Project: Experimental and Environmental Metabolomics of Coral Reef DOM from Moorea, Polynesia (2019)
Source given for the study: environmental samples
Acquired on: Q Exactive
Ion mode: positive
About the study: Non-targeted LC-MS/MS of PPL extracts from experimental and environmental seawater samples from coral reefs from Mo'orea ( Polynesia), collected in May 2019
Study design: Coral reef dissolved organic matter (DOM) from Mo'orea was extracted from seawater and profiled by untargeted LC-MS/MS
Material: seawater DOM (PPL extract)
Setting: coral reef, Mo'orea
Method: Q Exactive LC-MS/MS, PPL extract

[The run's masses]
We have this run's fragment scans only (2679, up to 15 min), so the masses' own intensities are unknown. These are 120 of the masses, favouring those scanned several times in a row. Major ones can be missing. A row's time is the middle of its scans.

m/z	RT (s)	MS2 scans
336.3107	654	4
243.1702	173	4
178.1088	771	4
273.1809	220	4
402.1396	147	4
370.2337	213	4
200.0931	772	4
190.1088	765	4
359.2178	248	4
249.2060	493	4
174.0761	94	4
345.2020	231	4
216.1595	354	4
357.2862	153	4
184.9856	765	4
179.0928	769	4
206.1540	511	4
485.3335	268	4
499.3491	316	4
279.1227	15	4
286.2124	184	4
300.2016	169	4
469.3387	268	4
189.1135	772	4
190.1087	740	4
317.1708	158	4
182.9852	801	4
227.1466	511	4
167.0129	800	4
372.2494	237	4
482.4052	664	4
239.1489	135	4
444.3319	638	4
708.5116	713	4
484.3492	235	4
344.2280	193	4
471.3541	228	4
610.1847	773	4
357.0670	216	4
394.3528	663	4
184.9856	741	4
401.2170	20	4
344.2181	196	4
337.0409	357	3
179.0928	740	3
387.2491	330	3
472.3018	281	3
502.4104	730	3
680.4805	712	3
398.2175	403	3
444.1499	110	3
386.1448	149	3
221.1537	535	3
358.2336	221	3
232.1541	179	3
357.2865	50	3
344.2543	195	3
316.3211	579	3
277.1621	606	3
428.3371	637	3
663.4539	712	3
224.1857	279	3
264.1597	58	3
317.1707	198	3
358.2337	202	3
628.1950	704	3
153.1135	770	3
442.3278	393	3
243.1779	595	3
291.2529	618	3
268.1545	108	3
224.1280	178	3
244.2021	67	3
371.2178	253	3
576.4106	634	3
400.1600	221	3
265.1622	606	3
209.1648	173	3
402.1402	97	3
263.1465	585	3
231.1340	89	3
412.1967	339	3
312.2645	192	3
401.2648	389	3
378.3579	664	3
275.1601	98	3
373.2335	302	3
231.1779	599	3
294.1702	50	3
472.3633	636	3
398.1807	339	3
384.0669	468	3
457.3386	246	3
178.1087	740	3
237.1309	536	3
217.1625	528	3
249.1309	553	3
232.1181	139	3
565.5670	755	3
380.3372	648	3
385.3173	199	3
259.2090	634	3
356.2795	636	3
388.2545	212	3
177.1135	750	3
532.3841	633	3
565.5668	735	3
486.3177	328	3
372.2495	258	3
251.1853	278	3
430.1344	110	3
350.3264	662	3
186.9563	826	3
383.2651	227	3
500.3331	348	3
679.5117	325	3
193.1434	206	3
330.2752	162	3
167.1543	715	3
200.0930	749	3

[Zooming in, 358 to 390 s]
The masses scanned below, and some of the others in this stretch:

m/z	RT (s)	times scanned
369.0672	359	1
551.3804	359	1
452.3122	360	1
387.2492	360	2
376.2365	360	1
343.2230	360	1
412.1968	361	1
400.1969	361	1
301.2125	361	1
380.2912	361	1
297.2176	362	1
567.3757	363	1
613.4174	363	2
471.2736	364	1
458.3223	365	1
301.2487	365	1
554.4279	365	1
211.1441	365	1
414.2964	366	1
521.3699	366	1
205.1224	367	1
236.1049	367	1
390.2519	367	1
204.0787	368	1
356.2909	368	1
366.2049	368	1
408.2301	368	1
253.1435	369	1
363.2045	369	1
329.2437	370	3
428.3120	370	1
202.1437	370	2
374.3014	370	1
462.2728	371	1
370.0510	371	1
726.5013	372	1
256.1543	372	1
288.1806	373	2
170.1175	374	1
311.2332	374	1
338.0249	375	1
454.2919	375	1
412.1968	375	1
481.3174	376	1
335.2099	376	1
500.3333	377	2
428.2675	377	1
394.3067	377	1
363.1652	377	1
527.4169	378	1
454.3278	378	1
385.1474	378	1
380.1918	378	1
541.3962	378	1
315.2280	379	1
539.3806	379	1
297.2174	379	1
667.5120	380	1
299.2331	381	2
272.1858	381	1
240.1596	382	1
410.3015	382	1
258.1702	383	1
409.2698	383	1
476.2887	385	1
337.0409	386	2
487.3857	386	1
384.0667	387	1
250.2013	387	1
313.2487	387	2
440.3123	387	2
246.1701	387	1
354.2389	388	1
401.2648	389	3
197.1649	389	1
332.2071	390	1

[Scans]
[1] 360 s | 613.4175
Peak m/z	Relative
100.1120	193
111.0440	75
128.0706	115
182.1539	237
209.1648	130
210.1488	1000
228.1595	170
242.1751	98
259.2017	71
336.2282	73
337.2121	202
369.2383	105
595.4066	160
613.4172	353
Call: C31H57N4O8+; most likely C31H56N4O8 as [M+H]+. No structure assigned. (p = 0.91). Class: Fatty Acyls.
Peak formulas, by exact mass:
- 100.1120 C6H14N+
- 111.0440 C6H7O2+
- 128.0706 C6H10NO2+
- 182.1539 C11H20NO+
- 209.1648 C12H21N2O+
- 210.1488 C12H20NO2+
- 228.1595 C12H22NO3+
- 242.1751 C13H24NO3+
- 259.2017 C13H27N2O3+
- 336.2282 C18H30N3O3+
- 337.2121 C18H29N2O4+
- 369.2383 C19H33N2O5+
- 595.4066 C31H55N4O7+ (loss of H2O)
- 613.4172 C31H57N4O8+ (precursor)

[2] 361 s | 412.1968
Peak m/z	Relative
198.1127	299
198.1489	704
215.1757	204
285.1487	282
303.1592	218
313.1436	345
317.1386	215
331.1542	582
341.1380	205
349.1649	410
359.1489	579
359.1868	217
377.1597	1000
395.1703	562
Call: Composition C20H30NO8+; not identified further. (p = 1.00).
Peak formulas, by exact mass:
- 198.1127 C10H16NO3+
- 198.1489 C11H20NO2+
- 285.1487 C18H21O3+
- 303.1592 C18H23O4+
- 313.1436 C19H21O4+
- 317.1386 C18H21O5+
- 331.1542 C19H23O5+
- 341.1380 C20H21O5+
- 349.1649 C19H25O6+ (loss of CH5NO2)
- 359.1489 C20H23O6+ (loss of 2 H2O + NH3)
- 377.1597 C20H25O7+ (loss of H2O + NH3)
- 395.1703 C20H27O8+ (loss of NH3)

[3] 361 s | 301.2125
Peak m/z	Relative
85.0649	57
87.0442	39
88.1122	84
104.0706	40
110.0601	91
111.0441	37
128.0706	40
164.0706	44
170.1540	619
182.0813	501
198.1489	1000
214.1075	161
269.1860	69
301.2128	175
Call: C15H29N2O4+; most likely C15H28N2O4 as [M+H]+. No structure assigned. (p = 0.99).
Peak formulas, by exact mass:
- 85.0649 C5H9O+
- 88.1122 C5H14N+
- 104.0706 C4H10NO2+
- 110.0601 C6H8NO+
- 164.0706 C9H10NO2+
- 170.1540 C10H20NO+
- 198.1489 C11H20NO2+
- 214.1075 C10H16NO4+ (loss of C5H13N)
- 269.1860 C14H25N2O3+ (loss of CH4O)
- 301.2128 C15H29N2O4+ (precursor)

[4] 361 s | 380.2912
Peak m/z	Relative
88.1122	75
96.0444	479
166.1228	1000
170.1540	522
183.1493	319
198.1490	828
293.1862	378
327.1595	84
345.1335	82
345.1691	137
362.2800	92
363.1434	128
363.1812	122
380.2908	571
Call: Composition C21H38N3O3+; not identified further. (p = 0.97).
Peak formulas, by exact mass:
- 88.1122 C5H14N+
- 96.0444 C5H6NO+
- 166.1228 C10H16NO+
- 170.1540 C10H20NO+
- 183.1493 C10H19N2O+
- 198.1490 C11H20NO2+
- 293.1862 C16H25N2O3+ (loss of C5H13N)
- 362.2800 C21H36N3O2+ (loss of H2O)
- 380.2908 C21H38N3O3+ (precursor)

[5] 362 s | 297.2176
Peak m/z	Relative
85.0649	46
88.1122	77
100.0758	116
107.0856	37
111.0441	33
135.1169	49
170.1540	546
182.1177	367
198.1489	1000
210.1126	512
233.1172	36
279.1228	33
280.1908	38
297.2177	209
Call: Ion formula probably C16H29N2O3+. (p = 0.75).
Peak formulas, by exact mass:
- 85.0649 C5H9O+
- 88.1122 C5H14N+
- 100.0758 C5H10NO+
- 135.1169 C10H15+
- 170.1540 C10H20NO+
- 182.1177 C10H16NO2+
- 198.1489 C11H20NO2+ (loss of C5H9NO)
- 210.1126 C11H16NO3+ (loss of C5H13N)
- 297.2177 C16H29N2O3+ (precursor)

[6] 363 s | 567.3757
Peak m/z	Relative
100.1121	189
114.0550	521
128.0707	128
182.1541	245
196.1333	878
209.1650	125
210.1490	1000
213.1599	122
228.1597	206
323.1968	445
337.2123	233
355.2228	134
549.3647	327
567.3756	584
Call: C29H51N4O7+; most likely C29H50N4O7 as [M+H]+. No structure assigned. (p = 0.82).
Peak formulas, by exact mass:
- 100.1121 C6H14N+
- 114.0550 C5H8NO2+
- 128.0707 C6H10NO2+
- 182.1541 C11H20NO+
- 196.1333 C11H18NO2+
- 209.1650 C12H21N2O+
- 210.1490 C12H20NO2+
- 213.1599 C11H21N2O2+
- 228.1597 C12H22NO3+
- 323.1968 C17H27N2O4+
- 337.2123 C18H29N2O4+
- 355.2228 C18H31N2O5+
- 549.3647 C29H49N4O6+ (loss of H2O)
- 567.3756 C29H51N4O7+ (precursor)

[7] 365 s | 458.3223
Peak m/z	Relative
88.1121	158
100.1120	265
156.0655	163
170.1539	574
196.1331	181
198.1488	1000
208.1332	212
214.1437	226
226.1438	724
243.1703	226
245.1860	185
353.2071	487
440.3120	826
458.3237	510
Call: Ion formula probably C23H44N3O6+. Another ion of the same compound would help confirm this. (p = 0.53).
Peak formulas, by exact mass:
- 88.1121 C5H14N+
- 100.1120 C6H14N+
- 156.0655 C7H10NO3+
- 170.1539 C10H20NO+
- 196.1331 C11H18NO2+
- 198.1488 C11H20NO2+
- 208.1332 C12H18NO2+
- 214.1437 C11H20NO3+
- 226.1438 C12H20NO3+
- 243.1703 C12H23N2O3+
- 245.1860 C12H25N2O3+
- 440.3120 C23H42N3O5+ (loss of H2O)
- 458.3237 C23H44N3O6+ (precursor)

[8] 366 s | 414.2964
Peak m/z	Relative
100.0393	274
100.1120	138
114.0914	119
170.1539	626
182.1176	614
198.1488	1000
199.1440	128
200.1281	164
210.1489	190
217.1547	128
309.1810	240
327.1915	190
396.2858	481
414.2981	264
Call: C21H40N3O5+; most likely C21H39N3O5 as [M+H]+. No structure assigned. (p = 0.96). Class: Fatty Acyls.
Peak formulas, by exact mass:
- 100.0393 C4H6NO2+
- 100.1120 C6H14N+
- 114.0914 C6H12NO+
- 170.1539 C10H20NO+
- 182.1176 C10H16NO2+
- 198.1488 C11H20NO2+
- 199.1440 C10H19N2O2+
- 200.1281 C10H18NO3+
- 210.1489 C12H20NO2+
- 217.1547 C10H21N2O3+
- 327.1915 C16H27N2O5+ (loss of C5H13N)
- 396.2858 C21H38N3O4+ (loss of H2O)
- 414.2981 C21H40N3O5+ (precursor)

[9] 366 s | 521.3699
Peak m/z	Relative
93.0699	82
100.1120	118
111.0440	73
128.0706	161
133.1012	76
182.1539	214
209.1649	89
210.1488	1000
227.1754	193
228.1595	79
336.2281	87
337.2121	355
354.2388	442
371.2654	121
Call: Composition C28H49N4O5+; not identified further. (p = 0.99).
Peak formulas, by exact mass:
- 93.0699 C7H9+
- 100.1120 C6H14N+
- 111.0440 C6H7O2+
- 128.0706 C6H10NO2+
- 133.1012 C10H13+
- 182.1539 C11H20NO+
- 209.1649 C12H21N2O+
- 210.1488 C12H20NO2+
- 227.1754 C12H23N2O2+
- 228.1595 C12H22NO3+
- 336.2281 C18H30N3O3+
- 337.2121 C18H29N2O4+
- 354.2388 C18H32N3O4+
- 371.2654 C18H35N4O4+

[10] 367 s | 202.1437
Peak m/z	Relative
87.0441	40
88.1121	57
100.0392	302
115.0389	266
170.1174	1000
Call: Composition C10H20NO3+; not identified further. (p = 1.00). Class: Fatty Acyls.
Peak formulas, by exact mass:
- 87.0441 C4H7O2+
- 88.1121 C5H14N+
- 100.0392 C4H6NO2+
- 115.0389 C5H7O3+ (loss of C5H13N)
- 170.1174 C9H16NO2+ (loss of CH4O)

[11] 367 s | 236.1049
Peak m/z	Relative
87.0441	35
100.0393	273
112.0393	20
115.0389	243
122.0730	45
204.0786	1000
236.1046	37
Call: Composition C11H19KNO2+; not identified further. Another ion of the same compound would help confirm this. (p = 0.95).
Peak formulas, by exact mass:
- 100.0393 C4H6NO2+
- 204.0786 C10H15KNO+ (loss of CH4O)
- 236.1046 C11H19KNO2+ (precursor)

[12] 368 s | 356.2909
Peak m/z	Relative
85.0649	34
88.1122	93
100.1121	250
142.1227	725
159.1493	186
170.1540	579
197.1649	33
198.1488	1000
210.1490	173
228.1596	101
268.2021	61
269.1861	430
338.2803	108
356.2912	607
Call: C19H38N3O3+; most likely C19H37N3O3 as [M+H]+. No structure assigned. (p = 0.97).
Peak formulas, by exact mass:
- 88.1122 C5H14N+
- 100.1121 C6H14N+
- 142.1227 C8H16NO+
- 159.1493 C8H19N2O+
- 170.1540 C10H20NO+
- 198.1488 C11H20NO2+
- 210.1490 C12H20NO2+
- 228.1596 C12H22NO3+
- 268.2021 C14H26N3O2+ (loss of C5H12O)
- 269.1861 C14H25N2O3+ (loss of C5H13N)
- 338.2803 C19H36N3O2+ (loss of H2O)
- 356.2912 C19H38N3O3+ (precursor)

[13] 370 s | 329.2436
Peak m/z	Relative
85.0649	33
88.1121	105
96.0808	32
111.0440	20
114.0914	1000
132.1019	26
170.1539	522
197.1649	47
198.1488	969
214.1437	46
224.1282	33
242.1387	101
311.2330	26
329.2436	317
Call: Composition C17H33N2O4+; not identified further. (p = 1.00).
Peak formulas, by exact mass:
- 88.1121 C5H14N+
- 114.0914 C6H12NO+
- 170.1539 C10H20NO+
- 197.1649 C11H21N2O+
- 198.1488 C11H20NO2+
- 214.1437 C11H20NO3+
- 242.1387 C12H20NO4+ (loss of C5H13N)
- 329.2436 C17H33N2O4+ (precursor)

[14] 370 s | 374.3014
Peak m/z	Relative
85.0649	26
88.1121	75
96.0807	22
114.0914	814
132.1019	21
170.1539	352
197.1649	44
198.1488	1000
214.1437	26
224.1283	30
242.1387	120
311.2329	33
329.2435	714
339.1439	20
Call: Ion formula probably C19H40N3O4+. (p = 0.55).
Peak formulas, by exact mass:
- 88.1121 C5H14N+
- 114.0914 C6H12NO+
- 170.1539 C10H20NO+
- 197.1649 C11H21N2O+
- 198.1488 C11H20NO2+
- 329.2435 C17H33N2O4+ (loss of C2H7N)

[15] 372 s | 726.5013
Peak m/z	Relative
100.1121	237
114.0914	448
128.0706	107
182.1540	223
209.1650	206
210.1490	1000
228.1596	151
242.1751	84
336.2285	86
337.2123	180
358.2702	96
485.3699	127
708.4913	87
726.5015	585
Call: Best formula C37H67N5O9 as [M+H]+; not identified further.
Peak formulas, by exact mass:
- 100.1121 C6H14N+
- 114.0914 C6H12NO+
- 128.0706 C6H10NO2+
- 182.1540 C11H20NO+
- 209.1650 C12H21N2O+
- 210.1490 C12H20NO2+
- 228.1596 C12H22NO3+
- 242.1751 C13H24NO3+
- 336.2285 C18H30N3O3+
- 337.2123 C18H29N2O4+
- 358.2702 C18H36N3O4+
- 485.3699 C25H49N4O5+
- 708.4913 C37H66N5O8+ (loss of H2O)
- 726.5015 C37H68N5O9+ (precursor)

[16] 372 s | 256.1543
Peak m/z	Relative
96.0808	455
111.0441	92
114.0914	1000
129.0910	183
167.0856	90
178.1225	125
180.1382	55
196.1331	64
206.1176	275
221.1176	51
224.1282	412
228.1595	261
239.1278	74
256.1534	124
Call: Composition C13H22NO4+; not identified further. (p = 1.00). Class: Fatty Acyls.
Peak formulas, by exact mass:
- 96.0808 C6H10N+
- 111.0441 C6H7O2+
- 114.0914 C6H12NO+
- 129.0910 C7H13O2+
- 167.0856 C13H11+
- 178.1225 C11H16NO+ (loss of C2H6O3)
- 180.1382 C11H18NO+ (loss of C2H4O3)
- 196.1331 C11H18NO2+ (loss of C2H4O2)
- 206.1176 C12H16NO2+
- 221.1176 C13H17O3+ (loss of H2O + NH3)
- 224.1282 C12H18NO3+ (loss of CH4O)
- 228.1595 C12H22NO3+ (loss of CO)
- 239.1278 C13H19O4+ (loss of NH3)
- 256.1534 C13H22NO4+ (precursor)

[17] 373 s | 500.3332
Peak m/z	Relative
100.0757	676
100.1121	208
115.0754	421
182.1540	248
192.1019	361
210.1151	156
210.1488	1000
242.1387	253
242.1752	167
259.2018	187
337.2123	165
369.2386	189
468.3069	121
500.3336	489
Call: C25H46N3O7+; most likely C25H45N3O7 as [M+H]+. No structure assigned. (p = 0.88).
Peak formulas, by exact mass:
- 100.0757 C5H10NO+
- 100.1121 C6H14N+
- 115.0754 C6H11O2+
- 182.1540 C11H20NO+
- 192.1019 C11H14NO2+
- 210.1151 C14H14N2+•
- 210.1488 C12H20NO2+
- 242.1387 C12H20NO4+
- 242.1752 C13H24NO3+
- 259.2018 C13H27N2O3+
- 337.2123 C18H29N2O4+
- 369.2386 C19H33N2O5+
- 468.3069 C24H42N3O6+ (loss of CH4O)
- 500.3336 C25H46N3O7+ (precursor)

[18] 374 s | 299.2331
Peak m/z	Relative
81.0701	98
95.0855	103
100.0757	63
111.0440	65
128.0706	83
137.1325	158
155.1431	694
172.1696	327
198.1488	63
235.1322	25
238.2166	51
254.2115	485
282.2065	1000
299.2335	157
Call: C16H31N2O3+; most likely C16H30N2O3 as [M+H]+. No structure assigned. (p = 0.85).
Peak formulas, by exact mass:
- 81.0701 C6H9+
- 95.0855 C7H11+
- 100.0757 C5H10NO+
- 111.0440 C6H7O2+
- 128.0706 C6H10NO2+
- 137.1325 C10H17+
- 155.1431 C10H19O+
- 172.1696 C10H22NO+
- 198.1488 C11H20NO2+
- 238.2166 C15H28NO+ (loss of CH3NO2)
- 254.2115 C15H28NO2+ (loss of CH3NO)
- 282.2065 C16H28NO3+ (loss of NH3)
- 299.2335 C16H31N2O3+ (precursor)

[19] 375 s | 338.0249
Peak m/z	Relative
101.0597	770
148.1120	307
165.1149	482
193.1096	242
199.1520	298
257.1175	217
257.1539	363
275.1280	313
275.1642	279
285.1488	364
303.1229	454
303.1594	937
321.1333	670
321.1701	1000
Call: Fragments with one fitting formula: 101.0597 C5H9O2+.

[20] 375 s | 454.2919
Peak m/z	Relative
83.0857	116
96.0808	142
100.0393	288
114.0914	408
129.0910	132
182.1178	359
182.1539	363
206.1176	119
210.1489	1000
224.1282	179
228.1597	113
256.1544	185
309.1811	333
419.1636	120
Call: Fragments with one fitting formula: 129.0910 C7H13O2+, 114.0914 C6H12NO+, 100.0393 C4H6NO2+, 96.0808 C6H10N+, 83.0857 C6H11+. Tentative formulas, best first: C23H40N3O6+ 0.09.

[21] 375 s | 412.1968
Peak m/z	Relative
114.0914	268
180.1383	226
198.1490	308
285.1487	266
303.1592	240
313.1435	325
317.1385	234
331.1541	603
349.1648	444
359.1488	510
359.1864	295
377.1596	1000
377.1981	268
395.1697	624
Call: Composition C20H30NO8+; not identified further. (p = 1.00).
Peak formulas, by exact mass:
- 180.1383 C11H18NO+
- 198.1490 C11H20NO2+
- 285.1487 C18H21O3+
- 303.1592 C18H23O4+
- 313.1435 C19H21O4+
- 317.1385 C18H21O5+
- 331.1541 C19H23O5+
- 349.1648 C19H25O6+ (loss of CH5NO2)
- 359.1488 C20H23O6+ (loss of 2 H2O + NH3)
- 377.1596 C20H25O7+ (loss of H2O + NH3)
- 395.1697 C20H27O8+ (loss of NH3)

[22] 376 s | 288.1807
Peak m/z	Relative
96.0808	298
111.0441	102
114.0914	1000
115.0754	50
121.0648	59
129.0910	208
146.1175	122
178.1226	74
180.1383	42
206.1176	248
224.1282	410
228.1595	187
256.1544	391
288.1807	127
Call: Composition C14H26NO5+; not identified further. (p = 1.00). Class: Fatty Acyls.
Peak formulas, by exact mass:
- 96.0808 C6H10N+
- 111.0441 C6H7O2+
- 114.0914 C6H12NO+
- 115.0754 C6H11O2+
- 121.0648 C8H9O+
- 129.0910 C7H13O2+
- 146.1175 C7H16NO2+
- 178.1226 C11H16NO+
- 180.1383 C11H18NO+
- 206.1176 C12H16NO2+
- 224.1282 C12H18NO3+
- 228.1595 C12H22NO3+ (loss of C2H4O2)
- 256.1544 C13H22NO4+ (loss of CH4O)
- 288.1807 C14H26NO5+ (precursor)

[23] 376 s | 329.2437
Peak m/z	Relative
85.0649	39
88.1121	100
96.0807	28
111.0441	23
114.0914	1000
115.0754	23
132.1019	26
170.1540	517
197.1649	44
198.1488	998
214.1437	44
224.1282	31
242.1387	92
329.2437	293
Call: C17H33N2O4+; most likely C17H32N2O4 as [M+H]+. No structure assigned. (p = 1.00).
Candidates for C17H32N2O4 [M+H]+, with the chance of each:
- 0.21 CCCCCNC(=O)CCCCC(=O)NCCCCCC(=O)O (in silico)
- 0.79 not listed
Peak formulas, by exact mass:
- 88.1121 C5H14N+
- 114.0914 C6H12NO+
- 170.1540 C10H20NO+
- 197.1649 C11H21N2O+
- 198.1488 C11H20NO2+
- 214.1437 C11H20NO3+
- 242.1387 C12H20NO4+ (loss of C5H13N)
- 329.2437 C17H33N2O4+ (precursor)

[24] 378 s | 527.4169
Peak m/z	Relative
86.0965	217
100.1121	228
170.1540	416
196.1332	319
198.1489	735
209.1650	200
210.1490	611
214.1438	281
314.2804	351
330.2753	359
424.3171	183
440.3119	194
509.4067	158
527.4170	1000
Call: C28H55N4O5+; most likely C28H54N4O5 as [M+H]+. No structure assigned. (p = 0.98).
Peak formulas, by exact mass:
- 86.0965 C5H12N+
- 100.1121 C6H14N+
- 170.1540 C10H20NO+
- 196.1332 C11H18NO2+
- 198.1489 C11H20NO2+
- 209.1650 C12H21N2O+
- 210.1490 C12H20NO2+
- 214.1438 C11H20NO3+
- 314.2804 C17H36N3O2+
- 330.2753 C17H36N3O3+
- 424.3171 C23H42N3O4+
- 440.3119 C23H42N3O5+ (loss of C5H13N)
- 509.4067 C28H53N4O4+ (loss of H2O)
- 527.4170 C28H55N4O5+ (precursor)

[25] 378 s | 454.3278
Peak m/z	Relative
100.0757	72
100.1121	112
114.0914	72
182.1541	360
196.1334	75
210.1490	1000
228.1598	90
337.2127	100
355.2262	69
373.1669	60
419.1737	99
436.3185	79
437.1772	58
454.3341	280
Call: C24H44N3O5+; most likely C24H43N3O5 as [M+H]+. No structure assigned. (p = 0.92).
Peak formulas, by exact mass:
- 100.0757 C5H10NO+
- 100.1121 C6H14N+
- 114.0914 C6H12NO+
- 182.1541 C11H20NO+
- 196.1334 C11H18NO2+
- 210.1490 C12H20NO2+
- 228.1598 C12H22NO3+
- 337.2127 C18H29N2O4+
- 436.3185 C24H42N3O4+ (loss of H2O)

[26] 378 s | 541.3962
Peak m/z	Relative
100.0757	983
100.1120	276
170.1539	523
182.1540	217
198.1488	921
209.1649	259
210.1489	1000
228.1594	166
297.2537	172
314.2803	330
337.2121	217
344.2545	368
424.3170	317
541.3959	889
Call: C28H53N4O6+; most likely C28H52N4O6 as [M+H]+. No structure assigned. (p = 0.99).
Peak formulas, by exact mass:
- 100.0757 C5H10NO+
- 100.1120 C6H14N+
- 170.1539 C10H20NO+
- 182.1540 C11H20NO+
- 198.1488 C11H20NO2+
- 209.1649 C12H21N2O+
- 210.1489 C12H20NO2+
- 228.1594 C12H22NO3+
- 297.2537 C17H33N2O2+
- 314.2803 C17H36N3O2+
- 337.2121 C18H29N2O4+
- 344.2545 C17H34N3O4+
- 424.3170 C23H42N3O4+
- 541.3959 C28H53N4O6+ (precursor)

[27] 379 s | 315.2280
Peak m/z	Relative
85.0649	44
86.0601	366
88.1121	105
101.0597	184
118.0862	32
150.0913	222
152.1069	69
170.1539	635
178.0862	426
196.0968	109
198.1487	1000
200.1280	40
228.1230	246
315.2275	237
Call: C16H31N2O4+; most likely C16H30N2O4 as [M+H]+. No structure assigned. (p = 0.99).
Peak formulas, by exact mass:
- 85.0649 C5H9O+
- 86.0601 C4H8NO+
- 88.1121 C5H14N+
- 101.0597 C5H9O2+
- 150.0913 C9H12NO+
- 152.1069 C9H14NO+
- 170.1539 C10H20NO+
- 198.1487 C11H20NO2+
- 200.1280 C10H18NO3+
- 228.1230 C11H18NO4+ (loss of C5H13N)
- 315.2275 C16H31N2O4+ (precursor)

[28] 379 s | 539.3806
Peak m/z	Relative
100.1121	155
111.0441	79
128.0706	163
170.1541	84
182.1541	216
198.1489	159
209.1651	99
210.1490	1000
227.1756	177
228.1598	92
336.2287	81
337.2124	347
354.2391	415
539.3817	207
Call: Composition C28H51N4O6+; not identified further. (p = 0.92).
Peak formulas, by exact mass:
- 100.1121 C6H14N+
- 111.0441 C6H7O2+
- 128.0706 C6H10NO2+
- 170.1541 C10H20NO+
- 182.1541 C11H20NO+
- 198.1489 C11H20NO2+
- 209.1651 C12H21N2O+
- 210.1490 C12H20NO2+
- 227.1756 C12H23N2O2+
- 228.1598 C12H22NO3+
- 336.2287 C18H30N3O3+
- 337.2124 C18H29N2O4+
- 354.2391 C18H32N3O4+
- 539.3817 C28H51N4O6+ (precursor)

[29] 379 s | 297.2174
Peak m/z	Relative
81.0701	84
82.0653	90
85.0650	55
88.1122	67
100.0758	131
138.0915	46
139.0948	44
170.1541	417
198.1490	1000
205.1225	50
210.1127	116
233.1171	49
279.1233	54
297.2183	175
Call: Ion formula probably C16H29N2O3+. (p = 0.75).
Peak formulas, by exact mass:
- 81.0701 C6H9+
- 82.0653 C5H8N+
- 85.0650 C5H9O+
- 88.1122 C5H14N+
- 100.0758 C5H10NO+
- 138.0915 C8H12NO+
- 170.1541 C10H20NO+
- 198.1490 C11H20NO2+ (loss of C5H9NO)
- 205.1225 C13H17O2+
- 210.1127 C11H16NO3+ (loss of C5H13N)
- 297.2183 C16H29N2O3+ (precursor)

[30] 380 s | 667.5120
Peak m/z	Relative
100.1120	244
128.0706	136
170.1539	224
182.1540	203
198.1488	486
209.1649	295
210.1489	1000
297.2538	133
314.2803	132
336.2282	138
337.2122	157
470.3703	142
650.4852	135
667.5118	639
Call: C35H67N6O6+; most likely C35H66N6O6 as [M+H]+. No structure assigned. (p = 0.96).
Peak formulas, by exact mass:
- 100.1120 C6H14N+
- 128.0706 C6H10NO2+
- 170.1539 C10H20NO+
- 182.1540 C11H20NO+
- 198.1488 C11H20NO2+
- 209.1649 C12H21N2O+
- 210.1489 C12H20NO2+
- 297.2538 C17H33N2O2+
- 314.2803 C17H36N3O2+
- 336.2282 C18H30N3O3+
- 337.2122 C18H29N2O4+
- 470.3703 C24H48N5O4+
- 650.4852 C35H64N5O6+ (loss of NH3)
- 667.5118 C35H67N6O6+ (precursor)

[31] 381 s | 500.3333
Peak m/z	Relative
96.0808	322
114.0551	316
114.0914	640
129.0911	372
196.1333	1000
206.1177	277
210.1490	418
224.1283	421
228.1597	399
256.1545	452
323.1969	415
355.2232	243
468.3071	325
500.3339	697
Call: C25H46N3O7+; most likely C25H45N3O7 as [M+H]+. No structure assigned. (p = 0.96).
Peak formulas, by exact mass:
- 96.0808 C6H10N+
- 114.0551 C5H8NO2+
- 114.0914 C6H12NO+
- 129.0911 C7H13O2+
- 196.1333 C11H18NO2+
- 206.1177 C12H16NO2+
- 210.1490 C12H20NO2+
- 224.1283 C12H18NO3+
- 228.1597 C12H22NO3+
- 256.1545 C13H22NO4+
- 323.1969 C17H27N2O4+
- 355.2232 C18H31N2O5+
- 468.3071 C24H42N3O6+ (loss of CH4O)
- 500.3339 C25H46N3O7+ (precursor)

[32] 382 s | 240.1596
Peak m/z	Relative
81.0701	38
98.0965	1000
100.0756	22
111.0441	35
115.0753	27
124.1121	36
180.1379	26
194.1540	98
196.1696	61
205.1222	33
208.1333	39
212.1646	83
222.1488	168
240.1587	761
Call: Composition C13H22NO3+; not identified further. (p = 1.00).
Peak formulas, by exact mass:
- 98.0965 C6H12N+
- 194.1540 C12H20NO+ (loss of CH2O2)
- 196.1696 C12H22NO+ (loss of CO2)
- 212.1646 C12H22NO2+ (loss of CO)
- 222.1488 C13H20NO2+ (loss of H2O)
- 240.1587 C13H22NO3+ (precursor)

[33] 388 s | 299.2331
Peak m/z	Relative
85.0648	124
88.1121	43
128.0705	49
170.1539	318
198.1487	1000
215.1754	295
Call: C16H31N2O3+; most likely C16H30N2O3 as [M+H]+. No structure assigned. (p = 0.92).
Peak formulas, by exact mass:
- 85.0648 C5H9O+
- 88.1121 C5H14N+
- 128.0705 C6H10NO2+
- 170.1539 C10H20NO+
- 198.1487 C11H20NO2+
- 215.1754 C11H23N2O2+ (loss of C5H8O)

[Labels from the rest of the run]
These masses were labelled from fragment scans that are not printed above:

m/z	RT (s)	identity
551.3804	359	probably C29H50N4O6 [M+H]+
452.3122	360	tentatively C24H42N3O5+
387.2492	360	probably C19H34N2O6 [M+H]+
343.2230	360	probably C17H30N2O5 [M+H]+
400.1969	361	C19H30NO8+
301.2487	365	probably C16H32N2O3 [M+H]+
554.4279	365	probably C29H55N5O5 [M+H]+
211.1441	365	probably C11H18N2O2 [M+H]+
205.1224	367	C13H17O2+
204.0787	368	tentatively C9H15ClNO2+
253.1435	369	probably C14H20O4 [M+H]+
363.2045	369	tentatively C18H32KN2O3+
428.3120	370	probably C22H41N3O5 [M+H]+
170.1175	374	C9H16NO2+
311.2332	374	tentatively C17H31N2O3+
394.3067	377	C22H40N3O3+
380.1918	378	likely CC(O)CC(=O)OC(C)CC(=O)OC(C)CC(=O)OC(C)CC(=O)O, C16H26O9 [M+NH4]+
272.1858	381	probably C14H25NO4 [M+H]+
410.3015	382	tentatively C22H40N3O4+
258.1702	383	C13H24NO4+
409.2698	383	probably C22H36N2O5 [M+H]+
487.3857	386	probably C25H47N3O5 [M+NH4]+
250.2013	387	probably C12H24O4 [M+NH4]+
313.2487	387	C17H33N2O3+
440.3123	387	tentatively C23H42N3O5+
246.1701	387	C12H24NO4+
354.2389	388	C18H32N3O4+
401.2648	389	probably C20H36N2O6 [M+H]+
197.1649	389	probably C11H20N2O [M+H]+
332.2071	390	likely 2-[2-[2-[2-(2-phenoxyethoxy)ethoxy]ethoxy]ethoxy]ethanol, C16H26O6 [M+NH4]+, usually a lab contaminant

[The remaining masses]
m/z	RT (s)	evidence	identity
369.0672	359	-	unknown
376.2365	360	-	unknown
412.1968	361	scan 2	C20H30NO8+
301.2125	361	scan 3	probably C15H28N2O4 [M+H]+
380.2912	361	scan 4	C21H38N3O3+
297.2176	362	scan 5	tentatively C16H29N2O3+
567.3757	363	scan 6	probably C29H50N4O7 [M+H]+
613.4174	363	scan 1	probably C31H56N4O8 [M+H]+
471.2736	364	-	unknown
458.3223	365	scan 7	tentatively C23H44N3O6+
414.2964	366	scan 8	probably C21H39N3O5 [M+H]+
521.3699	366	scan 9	C28H49N4O5+
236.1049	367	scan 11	probably C11H19KNO2+
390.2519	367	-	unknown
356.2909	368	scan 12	probably C19H37N3O3 [M+H]+
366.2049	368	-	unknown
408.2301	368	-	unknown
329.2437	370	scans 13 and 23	probably C17H32N2O4 [M+H]+
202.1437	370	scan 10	C10H20NO3+
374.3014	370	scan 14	tentatively C19H40N3O4+
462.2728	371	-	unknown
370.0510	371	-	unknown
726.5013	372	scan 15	probably C37H67N5O9 [M+H]+
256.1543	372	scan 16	C13H22NO4+
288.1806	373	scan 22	C14H26NO5+, in a PEG-type series, so probably a contaminant
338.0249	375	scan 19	unknown
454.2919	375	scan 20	unknown
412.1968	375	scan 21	C20H30NO8+
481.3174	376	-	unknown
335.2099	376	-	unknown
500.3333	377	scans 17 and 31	probably C25H45N3O7 [M+H]+
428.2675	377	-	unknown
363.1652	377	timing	probably [M+H]+ of the molecule that gives 380.1918 (C16H26O9)
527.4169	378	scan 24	probably C28H54N4O5 [M+H]+
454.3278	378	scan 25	probably C24H43N3O5 [M+H]+
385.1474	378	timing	probably [M+Na]+ of the molecule that gives 380.1918 (C16H26O9)
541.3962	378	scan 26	probably C28H52N4O6 [M+H]+
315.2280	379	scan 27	probably C16H30N2O4 [M+H]+
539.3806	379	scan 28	C28H51N4O6+
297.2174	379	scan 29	tentatively C16H29N2O3+
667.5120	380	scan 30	probably C35H66N6O6 [M+H]+
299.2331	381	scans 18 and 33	probably C16H30N2O3 [M+H]+
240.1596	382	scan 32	C13H22NO3+
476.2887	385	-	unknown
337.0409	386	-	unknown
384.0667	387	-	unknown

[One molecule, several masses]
- At 378 s, 3 masses probably come from one molecule, likely CC(O)CC(=O)OC(C)CC(=O)OC(C)CC(=O)OC(C)CC(=O)O (C16H26O9): 380.1918 [M+NH4]+, 363.1652 [M+H]+ and 385.1474 [M+Na]+.